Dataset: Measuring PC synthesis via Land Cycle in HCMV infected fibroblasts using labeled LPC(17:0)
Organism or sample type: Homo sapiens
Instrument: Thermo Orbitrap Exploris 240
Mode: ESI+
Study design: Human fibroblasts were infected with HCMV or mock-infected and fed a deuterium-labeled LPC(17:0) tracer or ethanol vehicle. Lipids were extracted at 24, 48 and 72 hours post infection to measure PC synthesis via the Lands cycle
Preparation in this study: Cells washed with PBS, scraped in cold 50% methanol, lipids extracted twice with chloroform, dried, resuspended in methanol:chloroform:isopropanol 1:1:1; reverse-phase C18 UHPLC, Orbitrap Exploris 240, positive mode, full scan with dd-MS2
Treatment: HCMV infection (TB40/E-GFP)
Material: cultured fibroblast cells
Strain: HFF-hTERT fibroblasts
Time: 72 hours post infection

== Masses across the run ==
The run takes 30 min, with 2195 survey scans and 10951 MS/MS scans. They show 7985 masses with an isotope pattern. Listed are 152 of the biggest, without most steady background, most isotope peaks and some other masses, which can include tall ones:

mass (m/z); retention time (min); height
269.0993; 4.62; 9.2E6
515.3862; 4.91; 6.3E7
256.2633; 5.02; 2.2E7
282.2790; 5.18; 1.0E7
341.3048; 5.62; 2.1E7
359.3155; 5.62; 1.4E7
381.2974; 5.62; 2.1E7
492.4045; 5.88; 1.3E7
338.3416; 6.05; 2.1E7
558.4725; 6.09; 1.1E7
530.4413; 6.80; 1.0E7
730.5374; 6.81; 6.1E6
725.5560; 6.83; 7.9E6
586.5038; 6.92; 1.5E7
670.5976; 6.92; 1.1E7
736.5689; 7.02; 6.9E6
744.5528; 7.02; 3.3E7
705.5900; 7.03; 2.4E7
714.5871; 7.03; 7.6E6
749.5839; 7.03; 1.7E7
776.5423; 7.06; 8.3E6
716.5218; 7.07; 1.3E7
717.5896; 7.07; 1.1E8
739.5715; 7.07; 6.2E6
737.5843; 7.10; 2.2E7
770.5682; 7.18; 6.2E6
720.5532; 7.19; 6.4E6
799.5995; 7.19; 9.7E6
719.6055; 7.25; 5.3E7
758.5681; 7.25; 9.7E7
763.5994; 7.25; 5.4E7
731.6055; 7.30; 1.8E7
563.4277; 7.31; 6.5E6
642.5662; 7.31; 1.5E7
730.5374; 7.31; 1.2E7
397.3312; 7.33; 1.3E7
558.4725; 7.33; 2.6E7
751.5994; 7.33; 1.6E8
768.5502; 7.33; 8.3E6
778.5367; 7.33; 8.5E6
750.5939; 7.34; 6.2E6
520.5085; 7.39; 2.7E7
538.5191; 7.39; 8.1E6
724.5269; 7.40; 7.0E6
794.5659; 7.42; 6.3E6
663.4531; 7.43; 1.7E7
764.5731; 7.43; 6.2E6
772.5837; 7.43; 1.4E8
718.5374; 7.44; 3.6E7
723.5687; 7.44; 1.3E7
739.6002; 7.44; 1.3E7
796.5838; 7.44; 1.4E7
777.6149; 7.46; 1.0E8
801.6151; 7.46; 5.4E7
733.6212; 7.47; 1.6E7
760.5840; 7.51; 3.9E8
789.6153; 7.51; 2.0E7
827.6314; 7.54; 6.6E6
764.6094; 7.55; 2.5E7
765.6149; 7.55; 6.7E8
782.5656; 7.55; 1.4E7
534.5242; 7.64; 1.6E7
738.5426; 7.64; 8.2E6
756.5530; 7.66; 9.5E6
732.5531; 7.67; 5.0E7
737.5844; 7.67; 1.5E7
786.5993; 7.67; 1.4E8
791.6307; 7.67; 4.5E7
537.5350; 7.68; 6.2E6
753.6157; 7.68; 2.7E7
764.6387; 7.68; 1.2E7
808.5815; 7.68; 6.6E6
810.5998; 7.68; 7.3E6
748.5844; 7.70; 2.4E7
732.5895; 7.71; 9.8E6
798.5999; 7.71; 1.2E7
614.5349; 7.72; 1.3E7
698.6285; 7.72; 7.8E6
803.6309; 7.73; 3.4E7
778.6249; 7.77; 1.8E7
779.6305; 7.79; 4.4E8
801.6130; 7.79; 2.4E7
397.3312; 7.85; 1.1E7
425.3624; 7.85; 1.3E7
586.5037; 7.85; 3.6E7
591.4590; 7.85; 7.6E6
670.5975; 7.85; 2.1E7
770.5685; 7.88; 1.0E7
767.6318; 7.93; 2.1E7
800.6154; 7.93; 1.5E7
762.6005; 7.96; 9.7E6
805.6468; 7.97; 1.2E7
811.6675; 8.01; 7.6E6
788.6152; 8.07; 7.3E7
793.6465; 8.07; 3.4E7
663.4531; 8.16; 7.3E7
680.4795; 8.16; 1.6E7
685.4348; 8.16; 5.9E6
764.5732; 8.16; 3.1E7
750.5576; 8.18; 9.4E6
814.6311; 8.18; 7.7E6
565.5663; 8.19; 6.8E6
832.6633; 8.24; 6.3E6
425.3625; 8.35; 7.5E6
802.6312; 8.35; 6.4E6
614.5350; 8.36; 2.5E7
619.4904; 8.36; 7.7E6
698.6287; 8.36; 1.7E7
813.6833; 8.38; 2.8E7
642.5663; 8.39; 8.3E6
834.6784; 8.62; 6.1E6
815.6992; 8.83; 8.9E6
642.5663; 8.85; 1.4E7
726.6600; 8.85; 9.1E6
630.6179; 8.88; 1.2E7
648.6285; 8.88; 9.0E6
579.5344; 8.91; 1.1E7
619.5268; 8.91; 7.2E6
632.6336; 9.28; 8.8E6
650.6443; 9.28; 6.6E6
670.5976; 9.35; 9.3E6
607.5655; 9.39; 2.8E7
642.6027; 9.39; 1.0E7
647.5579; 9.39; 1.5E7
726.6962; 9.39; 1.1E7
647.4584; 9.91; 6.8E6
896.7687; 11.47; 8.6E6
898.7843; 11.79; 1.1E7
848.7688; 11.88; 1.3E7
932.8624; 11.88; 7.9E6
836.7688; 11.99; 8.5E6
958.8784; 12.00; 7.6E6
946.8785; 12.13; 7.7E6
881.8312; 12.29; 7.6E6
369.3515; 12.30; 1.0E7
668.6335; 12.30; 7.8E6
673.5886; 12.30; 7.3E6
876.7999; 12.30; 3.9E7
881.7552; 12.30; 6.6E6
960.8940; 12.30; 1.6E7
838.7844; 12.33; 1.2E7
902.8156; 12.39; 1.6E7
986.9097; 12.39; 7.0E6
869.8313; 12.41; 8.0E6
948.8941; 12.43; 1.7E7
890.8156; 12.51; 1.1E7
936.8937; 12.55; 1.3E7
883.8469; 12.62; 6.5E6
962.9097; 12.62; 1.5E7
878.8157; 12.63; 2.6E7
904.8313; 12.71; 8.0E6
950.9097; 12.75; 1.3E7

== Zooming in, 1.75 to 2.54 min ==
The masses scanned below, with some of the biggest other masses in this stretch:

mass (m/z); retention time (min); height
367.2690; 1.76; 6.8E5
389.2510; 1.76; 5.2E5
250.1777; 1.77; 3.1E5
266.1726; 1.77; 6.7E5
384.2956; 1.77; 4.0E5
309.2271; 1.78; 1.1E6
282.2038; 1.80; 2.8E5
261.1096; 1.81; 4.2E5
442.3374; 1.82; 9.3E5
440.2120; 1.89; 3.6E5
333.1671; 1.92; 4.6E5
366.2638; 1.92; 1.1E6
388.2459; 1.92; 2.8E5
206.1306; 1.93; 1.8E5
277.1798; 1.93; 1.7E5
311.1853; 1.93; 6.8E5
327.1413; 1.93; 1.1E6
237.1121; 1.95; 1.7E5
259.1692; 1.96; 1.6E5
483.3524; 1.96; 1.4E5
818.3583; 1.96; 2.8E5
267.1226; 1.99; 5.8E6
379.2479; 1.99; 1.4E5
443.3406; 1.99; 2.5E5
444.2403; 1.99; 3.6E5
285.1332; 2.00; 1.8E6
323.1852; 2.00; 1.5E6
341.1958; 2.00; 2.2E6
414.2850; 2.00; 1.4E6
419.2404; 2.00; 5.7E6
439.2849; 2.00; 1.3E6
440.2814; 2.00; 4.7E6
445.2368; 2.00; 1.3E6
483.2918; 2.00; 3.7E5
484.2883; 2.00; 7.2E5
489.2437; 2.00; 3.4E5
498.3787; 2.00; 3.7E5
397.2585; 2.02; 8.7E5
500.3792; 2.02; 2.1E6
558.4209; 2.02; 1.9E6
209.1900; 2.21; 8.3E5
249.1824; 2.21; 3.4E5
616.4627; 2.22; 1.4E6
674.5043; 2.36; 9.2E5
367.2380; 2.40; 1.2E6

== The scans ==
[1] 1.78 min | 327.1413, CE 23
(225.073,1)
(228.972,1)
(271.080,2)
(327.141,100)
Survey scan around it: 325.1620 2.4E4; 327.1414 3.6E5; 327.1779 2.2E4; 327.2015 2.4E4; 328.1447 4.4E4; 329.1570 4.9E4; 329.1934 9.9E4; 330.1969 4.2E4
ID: C14H24NaO7+; most likely C14H24O7 as [M+Na]+. No structure assigned.
Peak assignments: 225.073: C9H14NaO5+ (C5H10O2 lost) | 271.080: C10H16NaO7+ (C4H8 lost) | 327.141: C14H24NaO7+ (precursor)
Candidates for C14H24O7 [M+Na]+, with the chance of each: 5-butoxy-3-butoxycarbonyl-3-hydroxy-5-oxopentanoic acid, CCCCOC(=O)CC(O)(CC(=O)O)C(=O)OCCCC 0.20 | 1,3-Dibutyl citrate, CCCCOC(=O)CC(O)(CC(=O)OCCCC)C(=O)O 0.08 | none of these 0.72

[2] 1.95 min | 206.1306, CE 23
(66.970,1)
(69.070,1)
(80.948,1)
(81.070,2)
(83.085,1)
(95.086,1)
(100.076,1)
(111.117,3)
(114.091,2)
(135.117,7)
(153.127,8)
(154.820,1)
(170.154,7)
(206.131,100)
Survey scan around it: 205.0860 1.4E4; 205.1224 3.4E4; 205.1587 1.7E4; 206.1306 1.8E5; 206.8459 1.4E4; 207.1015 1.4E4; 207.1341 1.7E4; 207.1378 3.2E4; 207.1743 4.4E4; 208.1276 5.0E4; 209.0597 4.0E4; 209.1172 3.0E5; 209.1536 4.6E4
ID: C10H21ClNO+; most likely C10H20ClNO as [M+H]+. No structure assigned.

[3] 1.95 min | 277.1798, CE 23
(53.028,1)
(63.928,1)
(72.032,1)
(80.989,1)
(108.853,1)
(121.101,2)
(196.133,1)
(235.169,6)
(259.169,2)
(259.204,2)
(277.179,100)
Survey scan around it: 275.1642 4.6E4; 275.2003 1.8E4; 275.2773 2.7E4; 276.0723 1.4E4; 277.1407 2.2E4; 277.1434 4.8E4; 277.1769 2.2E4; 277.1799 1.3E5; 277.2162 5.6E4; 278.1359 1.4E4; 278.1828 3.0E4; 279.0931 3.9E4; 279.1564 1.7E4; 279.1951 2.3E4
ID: Ion formula probably C17H25O3+. The spectrum may be mixed.
Peak assignments: 121.101: C9H13+ (C8H12O3 lost) | 235.169: C15H23O2+ (C2H2O lost) | 259.169: C17H23O2+ (H2O lost) | 277.179: C17H25O3+ (precursor)
Candidates for C17H24O3 [M+H]+, with the chance of each: CC1(C)CC(=O)C2=C(C1)OC(=O)CC2C1CCCCC1 0.12 | (6-tert-butyl-2,2,4-trimethyl-3H-1-benzofuran-5-yl) acetate, CC(=O)Oc1c(C(C)(C)C)cc2c(c1C)CC(C)(C)O2 0.06 | CC1=C(C2C(=O)CC(C)(C)CC2=O)C(C)(C)CC(=O)C1 0.06 | none of these 0.76

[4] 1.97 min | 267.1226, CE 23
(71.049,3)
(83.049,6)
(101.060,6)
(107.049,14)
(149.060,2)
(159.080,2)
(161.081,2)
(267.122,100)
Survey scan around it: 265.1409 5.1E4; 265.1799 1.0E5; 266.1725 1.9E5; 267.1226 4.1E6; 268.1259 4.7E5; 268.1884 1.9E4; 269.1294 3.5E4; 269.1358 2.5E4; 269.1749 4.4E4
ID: The ion is C14H19O5+.
Peak assignments: 71.049: C4H7O+ (C10H12O4 lost) | 83.049: C5H7O+ (C9H12O4 lost) | 101.060: C5H9O2+ (C9H10O3 lost) | 107.049: C7H7O+ (C7H12O4 lost) | 149.060: C9H9O2+ (C5H10O3 lost) | 159.080: C11H11O+ (C3H8O4 lost) | 161.081: C7H13O4+ (C7H6O lost) | 267.122: C14H19O5+ (precursor)

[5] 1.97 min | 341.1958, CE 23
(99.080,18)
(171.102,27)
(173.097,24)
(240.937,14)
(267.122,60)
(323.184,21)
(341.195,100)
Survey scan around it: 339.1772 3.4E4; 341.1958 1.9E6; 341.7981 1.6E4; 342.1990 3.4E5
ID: Ion formula probably C18H29O6+.
Peak assignments: 99.080: C6H11O+ | 171.102: C9H15O3+ (C9H14O3 lost) | 173.097: C12H13O+ | 267.122: C14H19O5+ (C4H10O lost) | 323.184: C18H27O5+ (H2O lost) | 341.195: C18H29O6+ (precursor)

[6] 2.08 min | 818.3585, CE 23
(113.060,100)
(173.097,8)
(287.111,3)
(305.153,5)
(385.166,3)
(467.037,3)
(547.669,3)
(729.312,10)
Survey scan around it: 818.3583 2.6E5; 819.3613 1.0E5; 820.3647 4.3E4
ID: Ion formula probably C41H56NO16+.
Peak assignments: 113.060: C6H9O2+ | 173.097: C12H13O+ | 305.153: C21H21O2+ | 729.312: C38H49O14+ (C3H7NO2 lost)

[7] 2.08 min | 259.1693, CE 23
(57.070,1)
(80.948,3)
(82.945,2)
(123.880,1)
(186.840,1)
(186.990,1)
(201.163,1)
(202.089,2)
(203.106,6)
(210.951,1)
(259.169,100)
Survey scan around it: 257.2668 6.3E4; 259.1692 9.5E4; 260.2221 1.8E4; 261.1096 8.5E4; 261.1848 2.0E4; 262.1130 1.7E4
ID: Ion formula probably C17H23O2+.

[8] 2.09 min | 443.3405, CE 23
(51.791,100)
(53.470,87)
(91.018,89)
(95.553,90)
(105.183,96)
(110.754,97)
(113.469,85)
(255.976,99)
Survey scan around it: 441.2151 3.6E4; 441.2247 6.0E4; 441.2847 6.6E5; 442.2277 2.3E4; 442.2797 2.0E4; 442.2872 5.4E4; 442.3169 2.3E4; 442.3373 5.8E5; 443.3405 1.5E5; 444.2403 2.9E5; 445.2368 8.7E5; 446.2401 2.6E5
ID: Ion formula probably C21H48NO8+. The selected precursor is its M+1 isotope peak.

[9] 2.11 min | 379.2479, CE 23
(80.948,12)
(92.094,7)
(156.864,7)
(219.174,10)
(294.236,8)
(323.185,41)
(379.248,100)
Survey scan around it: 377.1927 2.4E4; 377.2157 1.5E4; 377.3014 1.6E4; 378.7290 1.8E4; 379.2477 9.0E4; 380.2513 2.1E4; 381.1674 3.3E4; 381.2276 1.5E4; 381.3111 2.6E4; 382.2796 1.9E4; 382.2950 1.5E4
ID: Ion formula probably C22H35O5+.
Peak assignments: 219.174: C15H23O+ (C7H12O4 lost) | 323.185: C18H27O5+ (C4H8 lost) | 379.248: C22H35O5+ (precursor)

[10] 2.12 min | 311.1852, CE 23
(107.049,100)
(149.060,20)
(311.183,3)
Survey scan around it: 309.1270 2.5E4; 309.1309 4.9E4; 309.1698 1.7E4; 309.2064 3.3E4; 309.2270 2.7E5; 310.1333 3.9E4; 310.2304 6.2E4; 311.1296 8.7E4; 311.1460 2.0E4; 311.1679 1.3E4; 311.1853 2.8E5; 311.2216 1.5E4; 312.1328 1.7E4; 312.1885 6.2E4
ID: Ion formula probably C17H27O5+. This ion alone may not settle the call.
Peak assignments: 107.049: C7H7O+ | 149.060: C9H9O2+ (C8H18O3 lost) | 311.183: C17H27O5+ (precursor)

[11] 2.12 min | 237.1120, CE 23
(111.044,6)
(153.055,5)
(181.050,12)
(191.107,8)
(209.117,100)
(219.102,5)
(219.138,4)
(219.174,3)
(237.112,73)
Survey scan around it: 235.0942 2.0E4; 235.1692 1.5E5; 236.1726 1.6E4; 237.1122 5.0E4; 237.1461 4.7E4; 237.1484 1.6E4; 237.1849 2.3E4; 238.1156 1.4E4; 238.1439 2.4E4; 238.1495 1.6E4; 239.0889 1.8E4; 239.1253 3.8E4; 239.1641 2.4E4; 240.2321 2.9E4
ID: The ion is C13H17O4+.
Peak assignments: 111.044: C6H7O2+ (C7H10O2 lost) | 153.055: C8H9O3+ (C5H8O lost) | 181.050: C9H9O4+ (C4H8 lost) | 191.107: C12H15O2+ (CH2O2 lost) | 209.117: C12H17O3+ (CO lost) | 219.102: C13H15O3+ (H2O lost) | 237.112: C13H17O4+ (precursor)
Candidates for C13H16O4 [M+H]+, with the chance of each: CC1(C)CC(=O)C2=C(C1)OC1OC(=O)CC21C 0.11 | CC1(C)CC(=O)C2=C(C1)OC1(CCC(=O)O1)C2 0.06 | none of these 0.83

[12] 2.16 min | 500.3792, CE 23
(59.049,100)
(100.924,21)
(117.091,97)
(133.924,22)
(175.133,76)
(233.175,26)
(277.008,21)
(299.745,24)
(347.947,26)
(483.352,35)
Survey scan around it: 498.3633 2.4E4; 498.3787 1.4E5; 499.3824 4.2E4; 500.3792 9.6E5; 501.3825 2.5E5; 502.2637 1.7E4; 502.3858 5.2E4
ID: C24H50O9, seen as [M+NH4]+; assigned to PPG (8), CC(O)COC(C)COC(C)COC(C)COC(C)COC(C)COC(C)COC(C)CO. Likely class: Organooxygen compounds.
Peak assignments: 59.049: C3H7O+ | 117.091: C6H13O2+ | 175.133: C9H19O3+ | 233.175: C12H25O4+ | 483.352: C24H51O9+ (NH3 lost)
Candidates for C24H50O9 [M+NH4]+, with the chance of each: PPG (8), CC(O)COC(C)COC(C)COC(C)COC(C)COC(C)COC(C)COC(C)CO 0.90 | none of these 0.10

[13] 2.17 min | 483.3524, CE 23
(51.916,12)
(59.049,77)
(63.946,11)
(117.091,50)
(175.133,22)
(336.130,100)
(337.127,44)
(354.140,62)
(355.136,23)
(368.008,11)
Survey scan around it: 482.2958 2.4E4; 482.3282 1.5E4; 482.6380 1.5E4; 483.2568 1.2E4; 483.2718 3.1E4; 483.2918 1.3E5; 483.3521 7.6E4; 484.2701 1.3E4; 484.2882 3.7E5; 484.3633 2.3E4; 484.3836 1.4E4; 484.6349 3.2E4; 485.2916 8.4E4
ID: Comes out with scan 12, and the two masses fit one molecule, C24H50O9, as [M+NH4]+ there and [M+H]+ here. So this ion is probably C24H51O9+.

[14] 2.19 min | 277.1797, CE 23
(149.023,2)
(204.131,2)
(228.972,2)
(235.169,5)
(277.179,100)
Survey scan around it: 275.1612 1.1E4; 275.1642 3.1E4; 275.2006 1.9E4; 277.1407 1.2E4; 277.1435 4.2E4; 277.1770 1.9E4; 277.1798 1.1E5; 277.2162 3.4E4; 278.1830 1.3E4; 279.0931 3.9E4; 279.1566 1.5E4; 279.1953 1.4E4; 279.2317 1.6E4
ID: Ion formula probably C17H25O3+. The spectrum may be mixed.
Peak assignments: 149.023: C8H5O3+ (C9H20 lost) | 235.169: C15H23O2+ (C2H2O lost) | 277.179: C17H25O3+ (precursor)

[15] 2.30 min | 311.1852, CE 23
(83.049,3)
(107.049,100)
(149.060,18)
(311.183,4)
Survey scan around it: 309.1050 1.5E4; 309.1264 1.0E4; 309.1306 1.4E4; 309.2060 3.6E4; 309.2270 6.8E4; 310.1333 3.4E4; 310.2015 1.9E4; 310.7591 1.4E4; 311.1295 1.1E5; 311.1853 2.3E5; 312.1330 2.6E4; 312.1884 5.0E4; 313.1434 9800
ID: Ion formula probably C17H27O5+. This ion alone may not settle the call.
Peak assignments: 107.049: C7H7O+ | 149.060: C9H9O2+ (C8H18O3 lost) | 311.183: C17H27O5+ (precursor)

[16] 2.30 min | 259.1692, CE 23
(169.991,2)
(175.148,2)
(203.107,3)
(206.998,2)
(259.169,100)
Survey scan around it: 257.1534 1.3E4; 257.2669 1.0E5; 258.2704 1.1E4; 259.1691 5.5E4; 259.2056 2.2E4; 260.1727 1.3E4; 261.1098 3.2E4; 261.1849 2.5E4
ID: Ion formula probably C17H23O2+.
Peak assignments: 175.148: C13H19+ (C4H4O2 lost) | 203.107: C13H15O2+ (C4H8 lost) | 259.169: C17H23O2+ (precursor)

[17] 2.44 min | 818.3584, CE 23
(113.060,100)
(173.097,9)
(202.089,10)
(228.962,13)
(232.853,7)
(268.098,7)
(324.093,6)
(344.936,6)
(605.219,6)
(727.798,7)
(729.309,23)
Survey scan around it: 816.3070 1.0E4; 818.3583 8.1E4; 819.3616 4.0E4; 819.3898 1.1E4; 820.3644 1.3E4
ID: Ion formula probably C41H56NO16+.
Peak assignments: 113.060: C6H9O2+ | 173.097: C12H13O+ | 729.309: C38H49O14+ (C3H7NO2 lost)

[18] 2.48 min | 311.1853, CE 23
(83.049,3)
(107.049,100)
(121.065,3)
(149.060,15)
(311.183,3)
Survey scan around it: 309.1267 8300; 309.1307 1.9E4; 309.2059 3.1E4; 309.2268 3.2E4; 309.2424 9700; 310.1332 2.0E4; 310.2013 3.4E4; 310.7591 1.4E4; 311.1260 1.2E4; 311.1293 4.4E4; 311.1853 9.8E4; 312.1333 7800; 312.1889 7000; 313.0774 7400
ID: Candidate ion formulas, none certain: C17H27O5+ 0.74. Top candidate: [M+H]+ of C17H26O5. Assuming C17H27O5+: fragments: 149.060 C9H9O2+, 107.049 C7H7O+.

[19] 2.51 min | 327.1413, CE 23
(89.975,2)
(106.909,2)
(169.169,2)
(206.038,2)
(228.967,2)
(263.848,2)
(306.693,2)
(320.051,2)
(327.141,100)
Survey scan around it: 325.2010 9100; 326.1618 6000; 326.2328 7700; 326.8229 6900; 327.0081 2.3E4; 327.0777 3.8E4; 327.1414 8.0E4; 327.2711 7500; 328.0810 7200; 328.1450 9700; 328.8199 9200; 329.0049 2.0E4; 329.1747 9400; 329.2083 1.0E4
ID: Ion formula probably C14H24NaO7+. This scan alone may not settle the call.

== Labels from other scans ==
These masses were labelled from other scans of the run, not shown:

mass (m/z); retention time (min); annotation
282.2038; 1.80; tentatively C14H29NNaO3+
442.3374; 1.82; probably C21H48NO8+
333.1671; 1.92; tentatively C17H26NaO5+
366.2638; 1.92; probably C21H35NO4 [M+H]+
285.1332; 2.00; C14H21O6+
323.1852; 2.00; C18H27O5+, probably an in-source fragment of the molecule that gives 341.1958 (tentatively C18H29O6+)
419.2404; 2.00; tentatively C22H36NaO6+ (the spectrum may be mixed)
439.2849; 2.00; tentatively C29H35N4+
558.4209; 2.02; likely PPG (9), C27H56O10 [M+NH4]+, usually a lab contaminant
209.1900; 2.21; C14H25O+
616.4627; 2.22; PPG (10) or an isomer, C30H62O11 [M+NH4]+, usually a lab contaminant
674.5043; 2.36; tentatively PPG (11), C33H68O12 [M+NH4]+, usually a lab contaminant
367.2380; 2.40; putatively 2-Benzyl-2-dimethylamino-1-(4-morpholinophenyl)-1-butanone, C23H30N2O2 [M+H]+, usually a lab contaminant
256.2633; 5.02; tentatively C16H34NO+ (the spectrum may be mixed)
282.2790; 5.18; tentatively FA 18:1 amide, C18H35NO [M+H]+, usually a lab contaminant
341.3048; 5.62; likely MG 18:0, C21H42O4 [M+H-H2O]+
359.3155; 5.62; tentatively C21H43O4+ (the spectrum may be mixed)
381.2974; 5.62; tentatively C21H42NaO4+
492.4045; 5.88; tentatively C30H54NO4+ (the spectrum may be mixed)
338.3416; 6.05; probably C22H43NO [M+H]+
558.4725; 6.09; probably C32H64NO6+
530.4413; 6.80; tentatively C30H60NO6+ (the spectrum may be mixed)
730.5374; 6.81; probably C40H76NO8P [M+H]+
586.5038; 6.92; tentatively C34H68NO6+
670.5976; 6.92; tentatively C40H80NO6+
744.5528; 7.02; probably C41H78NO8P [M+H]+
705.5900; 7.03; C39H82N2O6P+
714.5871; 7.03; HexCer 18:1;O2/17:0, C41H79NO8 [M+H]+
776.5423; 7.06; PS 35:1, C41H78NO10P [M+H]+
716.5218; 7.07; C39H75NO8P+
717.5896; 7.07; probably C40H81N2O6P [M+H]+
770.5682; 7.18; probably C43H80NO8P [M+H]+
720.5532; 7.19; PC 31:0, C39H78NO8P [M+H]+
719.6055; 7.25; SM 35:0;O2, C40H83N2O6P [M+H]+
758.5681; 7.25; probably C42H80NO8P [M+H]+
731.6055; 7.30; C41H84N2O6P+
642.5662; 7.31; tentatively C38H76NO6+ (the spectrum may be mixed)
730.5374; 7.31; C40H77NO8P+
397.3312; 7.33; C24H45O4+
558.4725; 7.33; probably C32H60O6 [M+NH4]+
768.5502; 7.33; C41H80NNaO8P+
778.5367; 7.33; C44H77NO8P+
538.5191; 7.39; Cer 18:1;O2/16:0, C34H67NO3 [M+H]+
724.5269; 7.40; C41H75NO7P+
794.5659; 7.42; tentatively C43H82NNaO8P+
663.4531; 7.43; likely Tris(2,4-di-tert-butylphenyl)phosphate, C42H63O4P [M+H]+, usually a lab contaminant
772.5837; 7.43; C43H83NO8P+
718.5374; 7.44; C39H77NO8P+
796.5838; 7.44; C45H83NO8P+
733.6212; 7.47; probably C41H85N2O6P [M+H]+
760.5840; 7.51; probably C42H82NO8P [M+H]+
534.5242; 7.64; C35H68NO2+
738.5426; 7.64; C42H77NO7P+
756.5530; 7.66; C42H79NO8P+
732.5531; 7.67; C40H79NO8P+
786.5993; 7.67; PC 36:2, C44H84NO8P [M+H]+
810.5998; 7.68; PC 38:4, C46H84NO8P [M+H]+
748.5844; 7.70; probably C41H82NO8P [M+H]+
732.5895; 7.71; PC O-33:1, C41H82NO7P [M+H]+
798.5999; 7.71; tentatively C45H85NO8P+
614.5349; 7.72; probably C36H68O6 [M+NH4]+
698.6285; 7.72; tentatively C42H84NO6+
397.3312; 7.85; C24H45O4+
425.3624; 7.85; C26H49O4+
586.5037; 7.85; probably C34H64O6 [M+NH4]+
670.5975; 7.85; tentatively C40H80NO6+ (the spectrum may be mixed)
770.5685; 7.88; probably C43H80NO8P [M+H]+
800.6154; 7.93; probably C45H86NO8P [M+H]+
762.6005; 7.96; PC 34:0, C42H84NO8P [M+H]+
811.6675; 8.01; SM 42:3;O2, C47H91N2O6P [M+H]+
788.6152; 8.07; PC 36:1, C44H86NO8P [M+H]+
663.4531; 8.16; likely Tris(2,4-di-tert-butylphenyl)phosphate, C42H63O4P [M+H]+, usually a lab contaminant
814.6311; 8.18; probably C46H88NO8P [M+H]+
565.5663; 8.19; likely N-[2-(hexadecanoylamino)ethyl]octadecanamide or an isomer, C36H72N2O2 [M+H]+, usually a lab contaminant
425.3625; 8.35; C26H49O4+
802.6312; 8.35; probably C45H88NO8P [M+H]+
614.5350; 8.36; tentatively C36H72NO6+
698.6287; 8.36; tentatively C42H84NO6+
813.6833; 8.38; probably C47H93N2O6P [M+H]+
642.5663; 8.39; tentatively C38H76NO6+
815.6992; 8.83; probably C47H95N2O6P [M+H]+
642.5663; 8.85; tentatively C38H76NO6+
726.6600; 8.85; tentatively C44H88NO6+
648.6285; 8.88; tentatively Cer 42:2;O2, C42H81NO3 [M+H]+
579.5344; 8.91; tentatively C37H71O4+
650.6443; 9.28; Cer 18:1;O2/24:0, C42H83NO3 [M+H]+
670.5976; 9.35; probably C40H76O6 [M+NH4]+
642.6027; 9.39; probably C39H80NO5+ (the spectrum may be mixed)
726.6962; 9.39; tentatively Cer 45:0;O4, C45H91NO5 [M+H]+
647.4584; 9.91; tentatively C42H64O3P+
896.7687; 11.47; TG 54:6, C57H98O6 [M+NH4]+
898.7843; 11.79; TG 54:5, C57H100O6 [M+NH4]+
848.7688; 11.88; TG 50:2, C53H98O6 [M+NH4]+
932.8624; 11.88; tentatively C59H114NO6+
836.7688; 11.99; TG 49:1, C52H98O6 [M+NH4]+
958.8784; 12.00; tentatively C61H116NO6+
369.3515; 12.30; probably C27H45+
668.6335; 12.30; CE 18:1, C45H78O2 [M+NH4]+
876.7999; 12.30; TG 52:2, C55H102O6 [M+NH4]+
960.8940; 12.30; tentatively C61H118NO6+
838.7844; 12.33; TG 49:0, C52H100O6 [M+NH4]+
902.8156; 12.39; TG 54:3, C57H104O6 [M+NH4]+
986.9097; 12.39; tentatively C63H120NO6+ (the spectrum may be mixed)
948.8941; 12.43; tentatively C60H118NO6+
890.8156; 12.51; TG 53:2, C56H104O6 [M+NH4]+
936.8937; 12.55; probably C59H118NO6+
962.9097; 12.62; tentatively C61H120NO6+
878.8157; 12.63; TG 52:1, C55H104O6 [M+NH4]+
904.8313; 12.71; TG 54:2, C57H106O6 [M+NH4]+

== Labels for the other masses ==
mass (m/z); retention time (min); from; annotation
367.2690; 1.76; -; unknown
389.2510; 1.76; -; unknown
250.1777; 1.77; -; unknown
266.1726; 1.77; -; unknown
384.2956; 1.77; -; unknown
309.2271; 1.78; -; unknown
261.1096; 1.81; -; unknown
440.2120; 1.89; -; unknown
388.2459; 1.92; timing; probably [M+Na]+ of the molecule that gives 366.2638 (C21H35NO4)
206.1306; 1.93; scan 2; probably C10H20ClNO [M+H]+
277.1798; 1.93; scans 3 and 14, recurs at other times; tentatively C17H25O3+ (the spectrum may be mixed) (perhaps background, or a peak's tail)
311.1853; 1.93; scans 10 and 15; tentatively C17H27O5+
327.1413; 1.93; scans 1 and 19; probably C14H24O7 [M+Na]+
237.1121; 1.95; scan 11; C13H17O4+
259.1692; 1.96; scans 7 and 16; tentatively C17H23O2+
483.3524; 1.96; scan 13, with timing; probably [M+H]+ of the molecule that gives 500.3792 (PPG (8)), usually a lab contaminant
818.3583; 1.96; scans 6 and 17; tentatively C41H56NO16+
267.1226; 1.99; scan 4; C14H19O5+
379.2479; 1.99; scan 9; tentatively C22H35O5+
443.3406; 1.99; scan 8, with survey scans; probably an isotope peak of 442.3374
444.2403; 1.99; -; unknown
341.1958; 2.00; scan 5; tentatively C18H29O6+
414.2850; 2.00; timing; probably [M+NH4]+ of the molecule that gives 419.2404 (tentatively C22H36O6)
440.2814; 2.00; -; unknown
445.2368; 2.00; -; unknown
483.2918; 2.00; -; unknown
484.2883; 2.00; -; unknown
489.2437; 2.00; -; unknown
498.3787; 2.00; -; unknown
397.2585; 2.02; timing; probably [M+H]+ of the molecule that gives 419.2404 (tentatively C22H36O6)
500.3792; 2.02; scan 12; PPG (8), C24H50O9 [M+NH4]+, usually a lab contaminant
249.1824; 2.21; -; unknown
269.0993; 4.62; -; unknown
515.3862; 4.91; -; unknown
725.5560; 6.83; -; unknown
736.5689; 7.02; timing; probably [M+Na]+ of the molecule that gives 714.5871 (HexCer 18:1;O2/17:0)
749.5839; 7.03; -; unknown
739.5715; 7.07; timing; probably [M+Na]+ of the molecule that gives 717.5896 (C40H81N2O6P)
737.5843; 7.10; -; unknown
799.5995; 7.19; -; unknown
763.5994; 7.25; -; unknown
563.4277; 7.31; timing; probably [M+Na]+ of the molecule that gives 558.4725 (C32H60O6)
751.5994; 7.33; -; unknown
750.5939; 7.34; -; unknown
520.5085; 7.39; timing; probably [M+H-H2O]+ of the molecule that gives 538.5191 (Cer 18:1;O2/16:0)
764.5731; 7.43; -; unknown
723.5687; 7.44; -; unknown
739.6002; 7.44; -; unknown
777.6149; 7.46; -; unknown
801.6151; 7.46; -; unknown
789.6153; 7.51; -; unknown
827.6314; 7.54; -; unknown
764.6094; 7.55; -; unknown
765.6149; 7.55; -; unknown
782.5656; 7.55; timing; probably [M+Na]+ of the molecule that gives 760.5840 (C42H82NO8P)
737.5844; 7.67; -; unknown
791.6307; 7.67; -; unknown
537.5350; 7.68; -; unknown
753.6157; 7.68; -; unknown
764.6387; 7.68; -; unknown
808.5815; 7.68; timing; probably [M+Na]+ of the molecule that gives 786.5993 (PC 36:2)
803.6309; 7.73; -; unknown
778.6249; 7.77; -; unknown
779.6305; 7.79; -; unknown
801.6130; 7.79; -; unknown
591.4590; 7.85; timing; probably [M+Na]+ of the molecule that gives 586.5037 (C34H64O6)
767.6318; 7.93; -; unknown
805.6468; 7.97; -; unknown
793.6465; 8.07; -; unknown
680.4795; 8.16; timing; probably [M+NH4]+ of the molecule that gives 663.4531 (likely Tris(2,4-di-tert-butylphenyl)phosphate), usually a lab contaminant
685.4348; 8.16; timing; probably [M+Na]+ of the molecule that gives 663.4531 (likely Tris(2,4-di-tert-butylphenyl)phosphate), usually a lab contaminant
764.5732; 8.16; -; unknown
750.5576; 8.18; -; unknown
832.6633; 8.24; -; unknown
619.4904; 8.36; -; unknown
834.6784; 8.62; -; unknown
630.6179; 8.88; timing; probably [M+H-H2O]+ of the molecule that gives 648.6285 (tentatively Cer 42:2;O2)
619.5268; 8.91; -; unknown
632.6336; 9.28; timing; probably [M+H-H2O]+ of the molecule that gives 650.6443 (Cer 18:1;O2/24:0)
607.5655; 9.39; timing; probably [M+H-H2O]+ of the molecule that gives 642.6027 (C39H76O5)
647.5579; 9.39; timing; probably [M+Na]+ of the molecule that gives 642.6027 (C39H76O5)
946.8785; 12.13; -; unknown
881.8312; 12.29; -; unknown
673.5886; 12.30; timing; probably [M+Na]+ of the molecule that gives 668.6335 (CE 18:1)
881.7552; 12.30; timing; probably [M+Na]+ of the molecule that gives 876.7999 (TG 52:2)
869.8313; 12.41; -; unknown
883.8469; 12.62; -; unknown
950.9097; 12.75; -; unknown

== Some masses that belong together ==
- At 1.92 min, 2 masses probably come from one molecule, C21H35NO4: 366.2638 [M+H]+ and 388.2459 [M+Na]+.
- At 2.00 min, 3 masses probably come from one molecule, C22H36O6: 419.2404 [M+Na]+, 397.2585 [M+H]+ and 414.2850 [M+NH4]+.
- At 2.02 min, 2 masses probably come from one molecule, PPG (8) (C24H50O9), usually a lab contaminant: 500.3792 [M+NH4]+ and 483.3524 [M+H]+.
- At 7.03 min, 2 masses probably come from one molecule, HexCer 18:1;O2/17:0 (C41H79NO8): 714.5871 [M+H]+ and 736.5689 [M+Na]+.
- At 7.07 min, 2 masses probably come from one molecule, C40H81N2O6P: 717.5896 [M+H]+ and 739.5715 [M+Na]+.
- At 7.33 min, 2 masses probably come from one molecule, C32H60O6: 558.4725 [M+NH4]+ and 563.4277 [M+Na]+.
- At 7.39 min, 2 masses probably come from one molecule, Cer 18:1;O2/16:0 (C34H67NO3): 538.5191 [M+H]+ and 520.5085 [M+H-H2O]+.
- At 7.51 min, 2 masses probably come from one molecule, C42H82NO8P: 760.5840 [M+H]+ and 782.5656 [M+Na]+.
- At 7.67 min, 2 masses probably come from one molecule, PC 36:2 (C44H84NO8P): 786.5993 [M+H]+ and 808.5815 [M+Na]+.
- At 7.85 min, 2 masses probably come from one molecule, C34H64O6: 586.5037 [M+NH4]+ and 591.4590 [M+Na]+.
- At 8.16 min, 3 masses probably come from one molecule, likely Tris(2,4-di-tert-butylphenyl)phosphate (C42H63O4P), usually a lab contaminant: 663.4531 [M+H]+, 685.4348 [M+Na]+ and 680.4795 [M+NH4]+.
- At 8.88 min, 2 masses probably come from one molecule, tentatively Cer 42:2;O2 (C42H81NO3): 648.6285 [M+H]+ and 630.6179 [M+H-H2O]+.
- At 9.28 min, 2 masses probably come from one molecule, Cer 18:1;O2/24:0 (C42H83NO3): 650.6443 [M+H]+ and 632.6336 [M+H-H2O]+.
- At 9.39 min, 3 masses probably come from one molecule, C39H76O5: 642.6027 [M+NH4]+, 647.5579 [M+Na]+ and 607.5655 [M+H-H2O]+.
- At 12.30 min, 2 masses probably come from one molecule, TG 52:2 (C55H102O6): 876.7999 [M+NH4]+ and 881.7552 [M+Na]+.
- At 12.30 min, 2 masses probably come from one molecule, CE 18:1 (C45H78O2): 668.6335 [M+NH4]+ and 673.5886 [M+Na]+.